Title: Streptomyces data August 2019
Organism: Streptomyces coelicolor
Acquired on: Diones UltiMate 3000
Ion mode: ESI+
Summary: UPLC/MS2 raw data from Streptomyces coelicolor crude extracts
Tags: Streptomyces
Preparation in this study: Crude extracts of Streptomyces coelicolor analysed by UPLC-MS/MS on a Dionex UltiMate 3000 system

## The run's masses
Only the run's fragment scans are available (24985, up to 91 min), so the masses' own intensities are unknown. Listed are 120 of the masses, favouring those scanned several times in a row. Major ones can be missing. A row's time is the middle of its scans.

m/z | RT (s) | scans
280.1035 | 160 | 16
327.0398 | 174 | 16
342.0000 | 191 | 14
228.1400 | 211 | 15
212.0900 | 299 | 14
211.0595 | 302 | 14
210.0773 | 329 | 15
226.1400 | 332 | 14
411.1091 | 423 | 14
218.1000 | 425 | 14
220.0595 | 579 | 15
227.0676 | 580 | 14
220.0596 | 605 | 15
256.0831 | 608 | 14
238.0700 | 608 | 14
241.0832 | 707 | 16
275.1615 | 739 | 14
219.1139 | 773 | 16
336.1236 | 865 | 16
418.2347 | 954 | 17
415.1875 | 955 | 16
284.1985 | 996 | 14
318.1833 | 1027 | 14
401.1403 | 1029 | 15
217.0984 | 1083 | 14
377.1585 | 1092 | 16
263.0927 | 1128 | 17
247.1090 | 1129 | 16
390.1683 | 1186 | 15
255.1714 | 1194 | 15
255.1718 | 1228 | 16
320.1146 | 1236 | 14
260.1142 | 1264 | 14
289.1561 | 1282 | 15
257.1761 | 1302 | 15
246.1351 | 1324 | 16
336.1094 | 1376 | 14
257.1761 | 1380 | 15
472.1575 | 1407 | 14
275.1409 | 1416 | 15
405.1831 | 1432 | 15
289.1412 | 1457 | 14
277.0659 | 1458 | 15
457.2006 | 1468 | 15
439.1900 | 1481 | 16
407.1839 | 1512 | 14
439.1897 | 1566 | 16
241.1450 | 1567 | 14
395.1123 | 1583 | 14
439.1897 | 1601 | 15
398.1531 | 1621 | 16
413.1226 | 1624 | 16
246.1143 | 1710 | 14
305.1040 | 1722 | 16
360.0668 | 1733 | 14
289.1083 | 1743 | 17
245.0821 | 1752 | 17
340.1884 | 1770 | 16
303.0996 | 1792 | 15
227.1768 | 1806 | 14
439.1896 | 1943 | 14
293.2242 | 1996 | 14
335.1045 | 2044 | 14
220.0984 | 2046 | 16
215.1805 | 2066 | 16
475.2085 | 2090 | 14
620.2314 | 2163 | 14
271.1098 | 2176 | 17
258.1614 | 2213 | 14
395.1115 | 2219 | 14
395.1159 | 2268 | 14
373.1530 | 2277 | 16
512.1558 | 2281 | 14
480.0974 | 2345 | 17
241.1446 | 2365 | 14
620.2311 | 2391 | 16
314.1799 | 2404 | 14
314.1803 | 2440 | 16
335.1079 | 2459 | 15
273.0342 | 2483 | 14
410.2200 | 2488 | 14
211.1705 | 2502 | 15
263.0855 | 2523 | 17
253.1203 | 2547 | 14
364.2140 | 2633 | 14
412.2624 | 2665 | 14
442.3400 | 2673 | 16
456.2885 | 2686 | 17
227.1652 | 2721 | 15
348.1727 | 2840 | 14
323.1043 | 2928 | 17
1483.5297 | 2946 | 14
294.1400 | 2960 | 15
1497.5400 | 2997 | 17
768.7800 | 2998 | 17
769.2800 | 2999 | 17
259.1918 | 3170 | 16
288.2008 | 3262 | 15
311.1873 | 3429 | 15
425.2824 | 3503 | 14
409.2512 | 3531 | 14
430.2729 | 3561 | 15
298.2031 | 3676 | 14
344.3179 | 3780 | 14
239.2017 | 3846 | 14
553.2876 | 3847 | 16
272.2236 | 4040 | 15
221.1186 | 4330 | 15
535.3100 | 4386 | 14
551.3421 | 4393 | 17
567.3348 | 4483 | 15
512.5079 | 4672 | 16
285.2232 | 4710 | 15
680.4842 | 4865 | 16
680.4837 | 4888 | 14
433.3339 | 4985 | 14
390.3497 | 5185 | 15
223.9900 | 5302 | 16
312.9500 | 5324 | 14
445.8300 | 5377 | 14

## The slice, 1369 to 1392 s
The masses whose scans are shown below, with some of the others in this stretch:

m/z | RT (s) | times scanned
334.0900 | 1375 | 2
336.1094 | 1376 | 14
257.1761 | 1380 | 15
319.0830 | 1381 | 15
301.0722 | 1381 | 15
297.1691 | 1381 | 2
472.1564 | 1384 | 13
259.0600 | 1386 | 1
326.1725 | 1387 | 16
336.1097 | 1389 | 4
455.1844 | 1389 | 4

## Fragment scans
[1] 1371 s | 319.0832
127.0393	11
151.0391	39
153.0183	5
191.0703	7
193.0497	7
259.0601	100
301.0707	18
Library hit: Octoketide 4b; C16H14O7; [M+H]+; c1c(O)cc(C)c2c1OC(O)(Cc1cc(=O)cc(O)o1)CC2=O. (Organoheterocyclic compounds / Benzopyrans).
Fragment ions: 127.0393: C6H7O3+ from *Cc1cc(=O)cc(O)o1; 151.0391: C8H7O3+; 153.0183: C7H5O4+; 191.0703: C11H11O3+; 193.0497: C10H9O4+ from *C1(O)CC(=O)c2c(C)cc(O)cc2O1; 259.0601: C14H11O5+ (C2H4O2 lost); 301.0707: C16H13O6+ (H2O lost)

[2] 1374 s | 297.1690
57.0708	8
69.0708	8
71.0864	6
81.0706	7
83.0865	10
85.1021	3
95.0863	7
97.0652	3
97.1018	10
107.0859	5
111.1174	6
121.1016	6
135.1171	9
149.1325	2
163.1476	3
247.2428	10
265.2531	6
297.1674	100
Fragments with one fitting formula: 149.1325 C11H17+, 135.1171 C10H15+, 121.1016 C9H13+, 111.1174 C8H15+, 107.0859 C8H11+, 97.1018 C7H13+, 97.0652 C6H9O+, 95.0863 C7H11+, 85.1021 C6H13+, 83.0865 C6H11+, 81.0706 C6H9+, 71.0864 C5H11+, 69.0708 C5H9+, 57.0708 C4H9+.

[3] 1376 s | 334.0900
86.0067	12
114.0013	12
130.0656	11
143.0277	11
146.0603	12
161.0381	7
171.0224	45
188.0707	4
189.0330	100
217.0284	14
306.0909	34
C15H16N3O4S+; most likely C15H15N3O4S as [M+H]+. No structure assigned. Estimated probability 0.88. Class: Carboxylic acids and derivatives.
Possible structures for C15H15N3O4S [M+H]+ (probability): 0.15 O=C(O)CNC(=O)C1CSC(c2c[nH]c3ccccc23)C(=O)N1 (in silico); 0.03 O=CN1C(C(=O)NCC(=O)O)CSC1c1c[nH]c2ccccc12 (in silico); 0.82 none of these
Fragment ions: 86.0067: C3H4NS+; 114.0013: C4H4NOS+; 130.0656: C9H8N+; 143.0277: C5H7N2OS+; 146.0603: C9H8NO+; 188.0707: C11H10NO2+; 217.0284: C7H9N2O4S+; 306.0909: C14H16N3O3S+ (CO lost)

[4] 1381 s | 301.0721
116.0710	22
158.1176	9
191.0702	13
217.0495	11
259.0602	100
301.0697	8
Ion formula C16H13O6+; adduct and structure open. Possibly formed in the source. Estimated probability 1.00.
Fragment ions: 217.0495: C12H9O4+ (C4H4O2 lost); 259.0602: C14H11O5+ (C2H2O lost); 301.0697: C16H13O6+ (precursor)

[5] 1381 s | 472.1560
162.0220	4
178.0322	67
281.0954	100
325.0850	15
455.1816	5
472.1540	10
Best ion formula, uncertain: C23H26N3O6S+. Estimated probability 0.65.
Fragment ions: 162.0220: C5H8NO3S+; 178.0322: C9H8NOS+; 472.1540: C23H26N3O6S+ (precursor)

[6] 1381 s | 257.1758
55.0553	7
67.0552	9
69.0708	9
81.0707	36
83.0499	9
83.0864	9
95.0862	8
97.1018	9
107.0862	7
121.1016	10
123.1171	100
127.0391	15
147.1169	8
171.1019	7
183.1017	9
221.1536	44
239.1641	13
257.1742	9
C14H25O4+; most likely C14H24O4 as [M+H]+. No structure assigned. Estimated probability 0.96.
Fragment ions: 55.0553: C4H7+; 67.0552: C5H7+; 69.0708: C5H9+; 81.0707: C6H9+; 83.0499: C5H7O+; 83.0864: C6H11+; 95.0862: C7H11+; 97.1018: C7H13+; 107.0862: C8H11+; 121.1016: C9H13+; 123.1171: C9H15+; 127.0391: C6H7O3+; 147.1169: C11H15+; 171.1019: C9H15O3+ (C5H10O lost); 183.1017: C10H15O3+ (C4H10O lost); 221.1536: C14H21O2+ (2 H2O lost); 239.1641: C14H23O3+ (H2O lost); 257.1742: C14H25O4+ (precursor)

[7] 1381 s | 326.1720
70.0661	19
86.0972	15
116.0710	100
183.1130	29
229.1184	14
C15H24N3O5+; most likely C15H23N3O5 as [M+H]+. No structure assigned. Estimated probability 0.81.
Fragment ions: 70.0661: C4H8N+; 86.0972: C5H12N+; 116.0710: C5H10NO2+; 183.1130: C9H15N2O2+; 229.1184: C10H17N2O4+ (C5H7NO lost)

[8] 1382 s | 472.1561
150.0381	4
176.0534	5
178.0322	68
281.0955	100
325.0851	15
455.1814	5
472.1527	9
Best ion formula, uncertain: C23H26N3O6S+. Estimated probability 0.65.
Fragment ions: 150.0381: C8H8NS+; 176.0534: C10H10NS+; 178.0322: C9H8NOS+; 472.1527: C23H26N3O6S+ (precursor)

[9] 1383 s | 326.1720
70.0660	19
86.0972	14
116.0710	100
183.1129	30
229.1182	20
C15H24N3O5+; most likely C15H23N3O5 as [M+H]+. No structure assigned. Estimated probability 0.81.
Fragment ions: 70.0660: C4H8N+; 86.0972: C5H12N+; 116.0710: C5H10NO2+; 183.1129: C9H15N2O2+; 229.1182: C10H17N2O4+ (C5H7NO lost)

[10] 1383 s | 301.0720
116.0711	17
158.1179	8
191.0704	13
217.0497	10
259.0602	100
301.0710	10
Ion formula C16H13O6+; adduct and structure open. This scan alone may not settle the call. Estimated probability 0.98.
Fragment ions: 217.0497: C12H9O4+ (C4H4O2 lost); 259.0602: C14H11O5+ (C2H2O lost); 301.0710: C16H13O6+ (precursor)

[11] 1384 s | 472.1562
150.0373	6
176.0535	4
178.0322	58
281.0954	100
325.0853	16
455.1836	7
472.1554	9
Best ion formula, uncertain: C23H26N3O6S+. Estimated probability 0.65.
Fragment ions: 150.0373: C8H8NS+; 176.0535: C10H10NS+; 178.0322: C9H8NOS+; 472.1554: C23H26N3O6S+ (precursor)

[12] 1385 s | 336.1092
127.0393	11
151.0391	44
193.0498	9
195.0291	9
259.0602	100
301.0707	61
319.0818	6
Ion formula C16H18NO7+; adduct and structure open. Estimated probability 1.00. Class: Benzopyrans.
Fragment ions: 127.0393: C6H7O3+; 151.0391: C8H7O3+; 193.0498: C10H9O4+; 195.0291: C9H7O5+; 259.0602: C14H11O5+ (C2H7NO2 lost); 301.0707: C16H13O6+ (H2O + NH3 lost); 319.0818: C16H15O7+ (NH3 lost)

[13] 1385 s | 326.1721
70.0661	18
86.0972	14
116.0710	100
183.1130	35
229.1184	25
C15H24N3O5+; most likely C15H23N3O5 as [M+H]+. No structure assigned. Estimated probability 0.81.
Fragment ions: 70.0661: C4H8N+; 86.0972: C5H12N+; 116.0710: C5H10NO2+; 183.1130: C9H15N2O2+; 229.1184: C10H17N2O4+ (C5H7NO lost)

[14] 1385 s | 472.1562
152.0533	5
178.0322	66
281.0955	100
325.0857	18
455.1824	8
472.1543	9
Best ion formula, uncertain: C23H26N3O6S+. Estimated probability 0.65.
Fragment ions: 152.0533: C8H10NS+; 178.0322: C9H8NOS+; 472.1543: C23H26N3O6S+ (precursor)

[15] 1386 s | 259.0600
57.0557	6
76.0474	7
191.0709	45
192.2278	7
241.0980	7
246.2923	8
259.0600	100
Best ion formula, uncertain: C14H11O5+. This scan alone may not settle the call. Estimated probability 0.70.

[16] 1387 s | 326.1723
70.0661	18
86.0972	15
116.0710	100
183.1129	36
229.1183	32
C15H24N3O5+; most likely C15H23N3O5 as [M+H]+. No structure assigned. Estimated probability 0.81.
Fragment ions: 70.0661: C4H8N+; 86.0972: C5H12N+; 116.0710: C5H10NO2+; 183.1129: C9H15N2O2+; 229.1183: C10H17N2O4+ (C5H7NO lost)

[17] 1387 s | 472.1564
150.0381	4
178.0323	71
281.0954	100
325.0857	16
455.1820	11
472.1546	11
Best ion formula, uncertain: C23H26N3O6S+. Estimated probability 0.65.
Fragment ions: 150.0381: C8H8NS+; 178.0323: C9H8NOS+; 472.1546: C23H26N3O6S+ (precursor)

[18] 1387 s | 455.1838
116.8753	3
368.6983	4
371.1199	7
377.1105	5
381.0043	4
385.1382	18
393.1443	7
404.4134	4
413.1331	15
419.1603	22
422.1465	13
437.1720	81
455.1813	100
Losses from the precursor: H2O to 437.1720, 2 H2O to 419.1603. Ranked ion formulas (unconfirmed): C22H28N2NaO7+ 0.15.

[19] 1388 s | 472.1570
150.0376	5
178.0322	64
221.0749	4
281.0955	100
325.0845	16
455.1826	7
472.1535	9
Best ion formula, uncertain: C23H26N3O6S+. Estimated probability 0.65.
Fragment ions: 150.0376: C8H8NS+; 178.0322: C9H8NOS+; 221.0749: C11H13N2OS+; 472.1535: C23H26N3O6S+ (precursor)

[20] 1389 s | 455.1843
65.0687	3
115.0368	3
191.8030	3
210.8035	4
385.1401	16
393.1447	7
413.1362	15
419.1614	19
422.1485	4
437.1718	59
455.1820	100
Losses from the precursor: H2O to 437.1718, 2 H2O to 419.1614, C3H6 to 413.1362. Ranked ion formulas (unconfirmed): C24H27N2O7+ 0.80. Top candidate: [M+H]+ of C24H26N2O7. If C24H27N2O7+: peaks explained: 437.1718 C24H25N2O6+, 419.1614 C24H23N2O5+, 413.1362 C21H21N2O7+, 393.1447 C22H21N2O5+, 385.1401 C20H21N2O6+.

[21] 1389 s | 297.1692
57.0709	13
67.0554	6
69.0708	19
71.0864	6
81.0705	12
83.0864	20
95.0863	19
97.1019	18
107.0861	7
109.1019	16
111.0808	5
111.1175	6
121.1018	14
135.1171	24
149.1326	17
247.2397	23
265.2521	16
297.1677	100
C14H26NaO5+; most likely C14H26O5 as [M+Na]+. No structure assigned. Another ion of the same compound would help confirm this. Estimated probability 0.77.
Fragment ions: 57.0709: C4H9+; 67.0554: C5H7+; 69.0708: C5H9+; 71.0864: C5H11+; 81.0705: C6H9+; 83.0864: C6H11+; 95.0863: C7H11+; 97.1019: C7H13+; 107.0861: C8H11+; 109.1019: C8H13+; 111.0808: C7H11O+; 111.1175: C8H15+; 121.1018: C9H13+; 135.1171: C10H15+; 149.1326: C11H17+; 297.1677: C14H26NaO5+ (precursor)

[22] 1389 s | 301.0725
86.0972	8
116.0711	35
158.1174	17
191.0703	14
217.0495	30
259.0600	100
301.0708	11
Best ion formula, uncertain: C16H13O6+. This scan alone may not settle the call. Estimated probability 0.82.
Fragment ions: 217.0495: C12H9O4+ (C4H4O2 lost); 259.0600: C14H11O5+ (C2H2O lost); 301.0708: C16H13O6+ (precursor)

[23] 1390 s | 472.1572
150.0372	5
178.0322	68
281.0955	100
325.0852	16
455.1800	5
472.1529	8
Best ion formula, uncertain: C23H26N3O6S+. Estimated probability 0.65.
Fragment ions: 150.0372: C8H8NS+; 178.0322: C9H8NOS+; 472.1529: C23H26N3O6S+ (precursor)

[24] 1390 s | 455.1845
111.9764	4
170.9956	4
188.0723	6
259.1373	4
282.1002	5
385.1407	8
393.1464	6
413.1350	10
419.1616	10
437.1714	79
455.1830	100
Losses from the precursor: H2O to 437.1714, 2 H2O to 419.1616, C3H6 to 413.1350.

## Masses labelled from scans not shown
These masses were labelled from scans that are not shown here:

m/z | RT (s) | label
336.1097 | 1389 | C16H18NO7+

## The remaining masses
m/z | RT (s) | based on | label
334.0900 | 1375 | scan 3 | probably C15H15N3O4S [M+H]+
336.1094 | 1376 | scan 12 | C16H18NO7+
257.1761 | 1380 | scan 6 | probably C14H24O4 [M+H]+
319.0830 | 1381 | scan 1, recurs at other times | putatively Octoketide 4b, C16H14O7 [M+H]+ (perhaps background, or a peak's tail)
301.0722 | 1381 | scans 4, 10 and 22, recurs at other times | C16H13O6+ (perhaps background, or a peak's tail)
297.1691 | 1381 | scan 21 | probably C14H26O5 [M+Na]+
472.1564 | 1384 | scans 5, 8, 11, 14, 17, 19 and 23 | tentatively C23H26N3O6S+
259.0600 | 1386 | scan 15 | tentatively C14H11O5+
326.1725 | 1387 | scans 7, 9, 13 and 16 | probably C15H23N3O5 [M+H]+
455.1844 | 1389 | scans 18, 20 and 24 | not assigned